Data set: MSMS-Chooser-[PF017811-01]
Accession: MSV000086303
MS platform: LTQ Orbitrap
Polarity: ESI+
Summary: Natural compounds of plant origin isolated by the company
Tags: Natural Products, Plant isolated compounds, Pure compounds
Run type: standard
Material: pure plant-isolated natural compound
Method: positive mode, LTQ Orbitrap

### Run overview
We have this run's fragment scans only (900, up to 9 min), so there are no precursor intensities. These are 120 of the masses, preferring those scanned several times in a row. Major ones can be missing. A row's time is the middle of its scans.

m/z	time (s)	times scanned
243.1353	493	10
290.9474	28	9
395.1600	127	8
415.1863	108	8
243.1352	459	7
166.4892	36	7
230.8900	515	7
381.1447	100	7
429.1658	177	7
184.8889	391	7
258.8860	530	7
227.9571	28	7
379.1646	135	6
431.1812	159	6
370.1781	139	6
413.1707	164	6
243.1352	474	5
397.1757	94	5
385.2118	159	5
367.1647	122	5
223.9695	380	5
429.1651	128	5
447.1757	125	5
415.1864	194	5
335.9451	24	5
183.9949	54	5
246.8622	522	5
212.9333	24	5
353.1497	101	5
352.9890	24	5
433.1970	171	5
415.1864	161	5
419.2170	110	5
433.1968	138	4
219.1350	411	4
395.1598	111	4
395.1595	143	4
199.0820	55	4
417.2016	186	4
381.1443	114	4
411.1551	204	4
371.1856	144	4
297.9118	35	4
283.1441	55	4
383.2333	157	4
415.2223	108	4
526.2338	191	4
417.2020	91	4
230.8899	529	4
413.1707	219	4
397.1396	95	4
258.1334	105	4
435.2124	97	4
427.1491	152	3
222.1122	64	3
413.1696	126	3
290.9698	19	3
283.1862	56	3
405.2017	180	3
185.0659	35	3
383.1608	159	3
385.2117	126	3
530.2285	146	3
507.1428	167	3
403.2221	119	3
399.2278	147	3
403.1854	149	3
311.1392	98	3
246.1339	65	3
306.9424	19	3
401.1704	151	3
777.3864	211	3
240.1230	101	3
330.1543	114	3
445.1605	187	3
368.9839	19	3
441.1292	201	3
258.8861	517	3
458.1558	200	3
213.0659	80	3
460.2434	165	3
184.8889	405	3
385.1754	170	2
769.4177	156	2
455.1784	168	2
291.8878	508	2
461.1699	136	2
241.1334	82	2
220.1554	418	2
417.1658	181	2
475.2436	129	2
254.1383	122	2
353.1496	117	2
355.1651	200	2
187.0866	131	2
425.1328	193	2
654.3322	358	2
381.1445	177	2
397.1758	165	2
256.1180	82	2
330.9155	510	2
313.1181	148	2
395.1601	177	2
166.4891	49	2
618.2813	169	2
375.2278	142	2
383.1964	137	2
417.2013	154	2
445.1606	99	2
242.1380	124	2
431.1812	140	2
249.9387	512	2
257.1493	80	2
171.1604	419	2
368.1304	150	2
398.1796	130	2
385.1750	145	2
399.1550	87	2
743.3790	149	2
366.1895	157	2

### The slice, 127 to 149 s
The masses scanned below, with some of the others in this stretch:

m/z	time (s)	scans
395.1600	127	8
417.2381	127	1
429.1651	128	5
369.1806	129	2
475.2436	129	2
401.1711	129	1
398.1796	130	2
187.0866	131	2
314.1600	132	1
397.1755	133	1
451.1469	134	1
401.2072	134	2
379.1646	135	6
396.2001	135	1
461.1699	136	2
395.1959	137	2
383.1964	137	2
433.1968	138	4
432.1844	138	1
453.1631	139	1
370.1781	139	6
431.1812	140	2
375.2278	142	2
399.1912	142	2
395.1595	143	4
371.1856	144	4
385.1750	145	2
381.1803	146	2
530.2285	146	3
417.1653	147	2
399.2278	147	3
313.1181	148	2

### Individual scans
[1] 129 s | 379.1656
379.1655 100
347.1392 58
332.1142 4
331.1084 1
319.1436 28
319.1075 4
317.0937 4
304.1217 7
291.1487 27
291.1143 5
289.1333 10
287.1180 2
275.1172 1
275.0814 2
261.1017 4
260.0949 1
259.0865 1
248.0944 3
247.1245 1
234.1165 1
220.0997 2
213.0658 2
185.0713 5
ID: Likely formula C22H22N2O4 ([M+H]+, ion C22H23N2O4+).
Peaks:
m/z 185.0713 C11H9N2O+ loss of C11H14O3
m/z 261.1017 C17H13N2O+ loss of C5H10O3
m/z 289.1333 C19H17N2O+ loss of C3H6O3
m/z 291.1487 C19H19N2O+ loss of C3H4O3
m/z 304.1217 C19H16N2O2+•
m/z 319.1075 C19H15N2O3+ loss of C3H8O
m/z 319.1436 C20H19N2O2+ loss of C2H4O2
m/z 347.1392 C21H19N2O3+ loss of CH4O
m/z 379.1655 C22H23N2O4+ (precursor)

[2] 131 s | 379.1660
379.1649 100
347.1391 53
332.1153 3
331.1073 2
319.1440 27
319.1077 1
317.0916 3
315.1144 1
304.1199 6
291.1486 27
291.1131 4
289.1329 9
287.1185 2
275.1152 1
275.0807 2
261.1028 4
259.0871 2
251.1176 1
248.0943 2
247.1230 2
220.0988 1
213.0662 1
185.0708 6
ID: Likely formula C22H22N2O4 ([M+H]+, ion C22H23N2O4+).
Peaks:
m/z 185.0708 C11H9N2O+ loss of C11H14O3
m/z 261.1028 C17H13N2O+ loss of C5H10O3
m/z 289.1329 C19H17N2O+ loss of C3H6O3
m/z 291.1131 C18H15N2O2+ loss of C4H8O2
m/z 291.1486 C19H19N2O+ loss of C3H4O3
m/z 304.1199 C19H16N2O2+•
m/z 317.0916 C19H13N2O3+
m/z 319.1440 C20H19N2O2+ loss of C2H4O2
m/z 347.1391 C21H19N2O3+ loss of CH4O
m/z 379.1649 C22H23N2O4+ (precursor)

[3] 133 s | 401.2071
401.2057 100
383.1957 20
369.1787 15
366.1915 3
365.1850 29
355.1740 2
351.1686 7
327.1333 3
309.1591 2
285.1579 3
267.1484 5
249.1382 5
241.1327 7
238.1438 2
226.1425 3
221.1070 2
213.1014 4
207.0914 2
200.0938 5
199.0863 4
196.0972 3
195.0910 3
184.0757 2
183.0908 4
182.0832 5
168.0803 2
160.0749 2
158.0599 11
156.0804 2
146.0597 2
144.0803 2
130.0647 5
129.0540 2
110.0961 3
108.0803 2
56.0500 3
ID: Likely formula C22H28N2O5 ([M+H]+, ion C22H29N2O5+).
Peaks:
m/z 56.0500 C3H6N+
m/z 108.0803 C7H10N+
m/z 110.0961 C7H12N+
m/z 129.0540 C6H9O3+
m/z 130.0647 C9H8N+
m/z 144.0803 C10H10N+
m/z 146.0597 C9H8NO+
m/z 156.0804 C11H10N+
m/z 158.0599 C10H8NO+
m/z 160.0749 C10H10NO+
m/z 168.0803 C12H10N+
m/z 182.0832 C12H10N2+•
m/z 183.0908 C12H11N2+
m/z 184.0757 C12H10NO+
m/z 195.0910 C13H11N2+
m/z 196.0972 C10H14NO3+
m/z 199.0863 C12H11N2O+
m/z 200.0938 C12H12N2O+•
m/z 207.0914 C14H11N2+ loss of C8H18O5
m/z 213.1014 C13H13N2O+ loss of C9H16O4
m/z 221.1070 C15H13N2+ loss of C7H16O5
m/z 226.1425 C12H20NO3+ loss of C10H9NO2
m/z 238.1438 C13H20NO3+ loss of C9H9NO2
m/z 241.1327 C15H17N2O+ loss of C7H12O4
m/z 249.1382 C17H17N2+ loss of C5H12O5
m/z 267.1484 C17H19N2O+ loss of C5H10O4
m/z 309.1591 C19H21N2O2+ loss of C3H8O3
m/z 327.1333 C18H19N2O4+ loss of C4H10O
m/z 351.1686 C21H23N2O3+
m/z 365.1850 C22H25N2O3+ loss of 2 H2O
m/z 383.1957 C22H27N2O4+ loss of H2O
m/z 401.2057 C22H29N2O5+ (precursor)

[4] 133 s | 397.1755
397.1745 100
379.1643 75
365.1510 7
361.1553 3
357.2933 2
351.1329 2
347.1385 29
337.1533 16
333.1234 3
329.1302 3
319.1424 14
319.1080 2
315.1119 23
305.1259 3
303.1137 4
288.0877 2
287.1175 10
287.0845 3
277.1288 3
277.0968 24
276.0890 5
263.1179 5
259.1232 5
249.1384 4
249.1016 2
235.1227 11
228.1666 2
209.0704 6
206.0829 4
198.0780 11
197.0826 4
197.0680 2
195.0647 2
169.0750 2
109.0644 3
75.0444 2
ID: Likely formula C22H24N2O5 ([M+H]+, ion C22H25N2O5+).
Peaks:
m/z 198.0780 C12H10N2O+•
m/z 209.0704 C13H9N2O+ loss of C9H16O4
m/z 235.1227 C16H15N2+ loss of C6H10O5
m/z 249.1384 C17H17N2+ loss of C5H8O5
m/z 259.1232 C18H15N2+ loss of C4H10O5
m/z 263.1179 C17H15N2O+ loss of C5H10O4
m/z 277.0968 C17H13N2O2+ loss of C5H12O3
m/z 287.1175 C19H15N2O+
m/z 303.1137 C19H15N2O2+
m/z 315.1119 C20H15N2O2+
m/z 319.1424 C20H19N2O2+ loss of C2H6O3
m/z 337.1533 C20H21N2O3+ loss of C2H4O2
m/z 347.1385 C21H19N2O3+
m/z 365.1510 C21H21N2O4+ loss of CH4O
m/z 379.1643 C22H23N2O4+ loss of H2O
m/z 397.1745 C22H25N2O5+ (precursor)

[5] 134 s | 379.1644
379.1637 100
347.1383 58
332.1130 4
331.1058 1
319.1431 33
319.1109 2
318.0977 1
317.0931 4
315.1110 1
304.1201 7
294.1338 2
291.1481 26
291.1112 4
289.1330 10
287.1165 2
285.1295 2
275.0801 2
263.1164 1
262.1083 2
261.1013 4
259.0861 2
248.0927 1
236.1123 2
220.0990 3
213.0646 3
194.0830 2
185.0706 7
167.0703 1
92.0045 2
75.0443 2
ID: Elutes with scan 4, and together they fit one molecule, C22H24N2O5, as [M+H]+ there and [M+H-H2O]+ here. So this ion is probably C22H23N2O4+.
Peaks:
m/z 185.0706 C11H9N2O+ loss of C11H14O3
m/z 261.1013 C17H13N2O+ loss of C5H10O3
m/z 287.1165 C19H15N2O+ loss of C3H8O3
m/z 289.1330 C19H17N2O+ loss of C3H6O3
m/z 291.1112 C18H15N2O2+ loss of C4H8O2
m/z 291.1481 C19H19N2O+ loss of C3H4O3
m/z 304.1201 C19H16N2O2+•
m/z 317.0931 C19H13N2O3+
m/z 319.1431 C20H19N2O2+ loss of C2H4O2
m/z 347.1383 C21H19N2O3+ loss of CH4O
m/z 379.1637 C22H23N2O4+ (precursor)

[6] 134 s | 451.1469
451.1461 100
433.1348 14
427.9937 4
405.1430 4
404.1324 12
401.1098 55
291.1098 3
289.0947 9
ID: Composition C22H24N2NaO7+; not identified further. Another ion of the same compound would help confirm this.
Peaks:
m/z 289.0947 C16H14N2NaO2+ loss of C6H10O5
m/z 291.1098 C16H16N2NaO2+ loss of C6H8O5
m/z 404.1324 C21H21N2NaO5+•
m/z 405.1430 C21H22N2NaO5+ loss of CH2O2
m/z 433.1348 C22H22N2NaO6+ loss of H2O
m/z 451.1461 C22H24N2NaO7+ (precursor)

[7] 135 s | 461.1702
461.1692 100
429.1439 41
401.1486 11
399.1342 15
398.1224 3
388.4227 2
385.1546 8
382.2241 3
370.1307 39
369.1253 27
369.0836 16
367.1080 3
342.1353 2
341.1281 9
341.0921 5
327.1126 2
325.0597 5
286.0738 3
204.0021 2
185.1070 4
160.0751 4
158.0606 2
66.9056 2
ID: Losses from the precursor: CH4O to 429.1439, C2H4O2 to 401.1486.

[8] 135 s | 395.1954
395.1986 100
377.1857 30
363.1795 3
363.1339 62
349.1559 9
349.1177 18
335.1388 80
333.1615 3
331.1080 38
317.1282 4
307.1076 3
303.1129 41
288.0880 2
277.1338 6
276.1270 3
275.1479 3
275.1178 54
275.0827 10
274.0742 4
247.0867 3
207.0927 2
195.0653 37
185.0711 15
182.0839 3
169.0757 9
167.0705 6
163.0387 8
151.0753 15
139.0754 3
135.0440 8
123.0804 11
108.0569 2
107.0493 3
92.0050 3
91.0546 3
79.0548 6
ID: Composition C23H27N2O4+; not identified further.
Peaks:
m/z 79.0548 C6H7+
m/z 91.0546 C7H7+
m/z 123.0804 C8H11O+
m/z 135.0440 C8H7O2+
m/z 151.0753 C9H11O2+
m/z 163.0387 C9H7O3+
m/z 167.0705 C9H11O3+
m/z 169.0757 C11H9N2+
m/z 185.0711 C11H9N2O+
m/z 195.0653 C10H11O4+
m/z 275.1178 C18H15N2O+ loss of C5H12O3
m/z 277.1338 C18H17N2O+ loss of C5H10O3
m/z 317.1282 C20H17N2O2+
m/z 335.1388 C20H19N2O3+ loss of C3H8O
m/z 349.1559 C21H21N2O3+ loss of C2H6O
m/z 377.1857 C23H25N2O3+ loss of H2O
m/z 395.1986 C23H27N2O4+ (precursor)
Candidates for C23H26N2O4 [M+H]+, with the chance of each:
Brucine, COc1cc2c(cc1OC)C13CCN4CC5=CCOC6CC(=O)N2C1C6C5CC43: 0.13
not listed: 0.87

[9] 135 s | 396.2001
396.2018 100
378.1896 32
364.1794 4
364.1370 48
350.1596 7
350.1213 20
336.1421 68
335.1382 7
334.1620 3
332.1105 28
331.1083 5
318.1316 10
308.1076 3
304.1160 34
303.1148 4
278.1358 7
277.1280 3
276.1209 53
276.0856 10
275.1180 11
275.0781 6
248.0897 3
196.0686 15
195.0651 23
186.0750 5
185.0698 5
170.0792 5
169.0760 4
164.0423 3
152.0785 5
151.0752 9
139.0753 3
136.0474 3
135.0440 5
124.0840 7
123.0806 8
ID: Best ion formula, uncertain: C23H27N2O4+. The selected precursor is its M+1 isotope peak.

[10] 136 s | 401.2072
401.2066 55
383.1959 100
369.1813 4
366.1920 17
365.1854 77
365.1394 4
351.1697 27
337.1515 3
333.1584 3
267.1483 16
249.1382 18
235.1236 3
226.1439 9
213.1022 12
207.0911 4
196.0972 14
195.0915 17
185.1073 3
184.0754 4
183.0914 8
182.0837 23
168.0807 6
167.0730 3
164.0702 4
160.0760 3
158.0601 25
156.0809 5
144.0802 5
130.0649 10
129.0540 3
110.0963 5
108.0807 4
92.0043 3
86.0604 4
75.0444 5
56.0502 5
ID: Likely formula C22H28N2O5 ([M+H]+, ion C22H29N2O5+).
Peaks:
m/z 56.0502 C3H6N+
m/z 75.0444 C3H7O2+
m/z 86.0604 C4H8NO+
m/z 110.0963 C7H12N+
m/z 130.0649 C9H8N+
m/z 144.0802 C10H10N+
m/z 156.0809 C11H10N+
m/z 158.0601 C10H8NO+
m/z 168.0807 C12H10N+
m/z 182.0837 C12H10N2+•
m/z 183.0914 C12H11N2+
m/z 184.0754 C12H10NO+
m/z 195.0915 C13H11N2+
m/z 196.0972 C10H14NO3+
m/z 213.1022 C13H13N2O+ loss of C9H16O4
m/z 226.1439 C12H20NO3+ loss of C10H9NO2
m/z 249.1382 C17H17N2+ loss of C5H12O5
m/z 267.1483 C17H19N2O+ loss of C5H10O4
m/z 351.1697 C21H23N2O3+
m/z 365.1854 C22H25N2O3+ loss of 2 H2O
m/z 366.1920 C22H26N2O3+•
m/z 383.1959 C22H27N2O4+ loss of H2O
m/z 401.2066 C22H29N2O5+ (precursor)

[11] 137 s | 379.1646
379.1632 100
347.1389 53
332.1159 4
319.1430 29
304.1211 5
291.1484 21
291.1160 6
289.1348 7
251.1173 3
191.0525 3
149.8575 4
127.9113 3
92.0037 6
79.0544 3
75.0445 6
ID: Elutes with scan 4, and the two masses fit one molecule, C22H24N2O5, as [M+H]+ there and [M+H-H2O]+ here. That would make the ion C22H23N2O4+.
Peaks:
m/z 75.0445 C3H7O2+
m/z 79.0544 C6H7+
m/z 251.1173 C16H15N2O+ loss of C6H8O3
m/z 289.1348 C19H17N2O+ loss of C3H6O3
m/z 291.1484 C19H19N2O+ loss of C3H4O3
m/z 319.1430 C20H19N2O2+ loss of C2H4O2
m/z 347.1389 C21H19N2O3+ loss of CH4O
m/z 379.1632 C22H23N2O4+ (precursor)

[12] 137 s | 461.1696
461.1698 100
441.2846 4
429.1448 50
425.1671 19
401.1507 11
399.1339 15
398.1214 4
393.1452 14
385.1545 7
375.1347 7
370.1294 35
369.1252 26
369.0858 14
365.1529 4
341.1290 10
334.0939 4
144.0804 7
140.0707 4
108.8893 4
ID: Losses from the precursor: CH4O to 429.1448. Fragments with one fitting formula: 144.0804 C10H10N+, 140.0707 C7H10NO2+.

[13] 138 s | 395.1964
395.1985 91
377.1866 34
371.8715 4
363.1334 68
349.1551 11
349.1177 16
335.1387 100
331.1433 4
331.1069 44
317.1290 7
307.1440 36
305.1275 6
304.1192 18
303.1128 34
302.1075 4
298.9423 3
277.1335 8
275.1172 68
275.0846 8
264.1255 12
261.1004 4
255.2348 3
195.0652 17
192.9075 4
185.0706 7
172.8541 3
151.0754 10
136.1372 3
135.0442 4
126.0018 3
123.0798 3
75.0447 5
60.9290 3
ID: Composition C23H27N2O4+; not identified further.
Peaks:
m/z 75.0447 C3H7O2+
m/z 135.0442 C8H7O2+
m/z 151.0754 C9H11O2+
m/z 185.0706 C11H9N2O+
m/z 195.0652 C10H11O4+
m/z 264.1255 C17H16N2O+•
m/z 275.1172 C18H15N2O+ loss of C5H12O3
m/z 277.1335 C18H17N2O+ loss of C5H10O3
m/z 304.1192 C19H16N2O2+•
m/z 305.1275 C19H17N2O2+ loss of C4H10O2
m/z 307.1440 C19H19N2O2+ loss of C4H8O2
m/z 317.1290 C20H17N2O2+
m/z 331.1433 C21H19N2O2+
m/z 335.1387 C20H19N2O3+ loss of C3H8O
m/z 349.1551 C21H21N2O3+ loss of C2H6O
m/z 377.1866 C23H25N2O3+ loss of H2O
m/z 395.1985 C23H27N2O4+ (precursor)
Candidates for C23H26N2O4 [M+H]+, with the chance of each:
Brucine, COc1cc2c(cc1OC)C13CCN4CC5=CCOC6CC(=O)N2C1C6C5CC43: 0.13
not listed: 0.87

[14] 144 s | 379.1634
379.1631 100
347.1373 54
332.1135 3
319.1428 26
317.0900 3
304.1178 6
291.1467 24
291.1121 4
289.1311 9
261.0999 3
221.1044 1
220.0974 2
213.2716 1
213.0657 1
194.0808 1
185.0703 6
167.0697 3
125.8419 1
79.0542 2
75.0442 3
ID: Appears at about the same time as scan 4, and together they fit one molecule, C22H24N2O5, as [M+H]+ there and [M+H-H2O]+ here. So this ion is probably C22H23N2O4+.
Peaks:
m/z 75.0442 C3H7O2+
m/z 167.0697 C9H11O3+
m/z 185.0703 C11H9N2O+ loss of C11H14O3
m/z 220.0974 C12H14NO3+ loss of C10H9NO
m/z 289.1311 C16H19NO4+•
m/z 291.1121 C18H15N2O2+ loss of C4H8O2
m/z 319.1428 C20H19N2O2+ loss of C2H4O2
m/z 347.1373 C21H19N2O3+ loss of CH4O
m/z 379.1631 C22H23N2O4+ (precursor)

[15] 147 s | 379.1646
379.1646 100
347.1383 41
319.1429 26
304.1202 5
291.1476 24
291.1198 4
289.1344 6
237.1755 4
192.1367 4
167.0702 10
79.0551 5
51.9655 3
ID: This mass peaks at the same time as that of scan 4, and the two masses fit one molecule, C22H24N2O5, as [M+H]+ there and [M+H-H2O]+ here. That would make the ion C22H23N2O4+.
Peaks:
m/z 79.0551 C6H7+
m/z 167.0702 C9H11O3+
m/z 289.1344 C19H17N2O+ loss of C3H6O3
m/z 291.1476 C19H19N2O+ loss of C3H4O3
m/z 304.1202 C19H16N2O2+•
m/z 319.1429 C20H19N2O2+ loss of C2H4O2
m/z 347.1383 C21H19N2O3+ loss of CH4O
m/z 379.1646 C22H23N2O4+ (precursor)

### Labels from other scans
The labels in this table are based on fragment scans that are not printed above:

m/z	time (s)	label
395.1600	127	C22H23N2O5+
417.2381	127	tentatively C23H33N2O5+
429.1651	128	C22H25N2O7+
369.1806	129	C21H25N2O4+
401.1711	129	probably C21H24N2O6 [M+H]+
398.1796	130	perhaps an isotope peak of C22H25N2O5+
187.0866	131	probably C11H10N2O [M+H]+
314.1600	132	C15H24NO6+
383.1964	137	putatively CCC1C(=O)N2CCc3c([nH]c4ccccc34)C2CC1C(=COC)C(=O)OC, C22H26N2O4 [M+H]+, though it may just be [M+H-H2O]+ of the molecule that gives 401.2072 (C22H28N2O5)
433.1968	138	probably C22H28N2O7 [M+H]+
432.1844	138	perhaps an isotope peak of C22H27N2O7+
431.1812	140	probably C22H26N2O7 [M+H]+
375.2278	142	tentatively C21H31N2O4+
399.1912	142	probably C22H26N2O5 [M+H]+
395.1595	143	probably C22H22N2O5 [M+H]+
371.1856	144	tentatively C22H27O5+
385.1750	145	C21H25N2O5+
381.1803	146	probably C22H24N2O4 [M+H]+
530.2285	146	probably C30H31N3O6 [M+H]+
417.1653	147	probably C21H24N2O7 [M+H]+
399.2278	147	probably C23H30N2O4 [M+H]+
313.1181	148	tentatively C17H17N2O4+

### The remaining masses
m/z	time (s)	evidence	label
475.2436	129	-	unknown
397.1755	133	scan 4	probably C22H24N2O5 [M+H]+
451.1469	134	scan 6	probably C22H24N2NaO7+
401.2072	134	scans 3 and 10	probably C22H28N2O5 [M+H]+
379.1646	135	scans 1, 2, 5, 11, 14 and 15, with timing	probably [M+H-H2O]+ of the molecule that gives 397.1755 (C22H24N2O5)
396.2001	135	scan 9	perhaps an isotope peak of C23H27N2O4+
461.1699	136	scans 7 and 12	unknown
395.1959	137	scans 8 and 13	C23H27N2O4+
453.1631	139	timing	probably [M+Na]+ of the molecule that gives 431.1812 (C22H26N2O7)
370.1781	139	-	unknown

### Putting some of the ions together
- At 133 s, 2 masses probably come from one molecule, C22H24N2O5: 397.1755 [M+H]+ and 379.1646 [M+H-H2O]+.
- At 140 s, 2 masses probably come from one molecule, C22H26N2O7: 431.1812 [M+H]+ and 453.1631 [M+Na]+.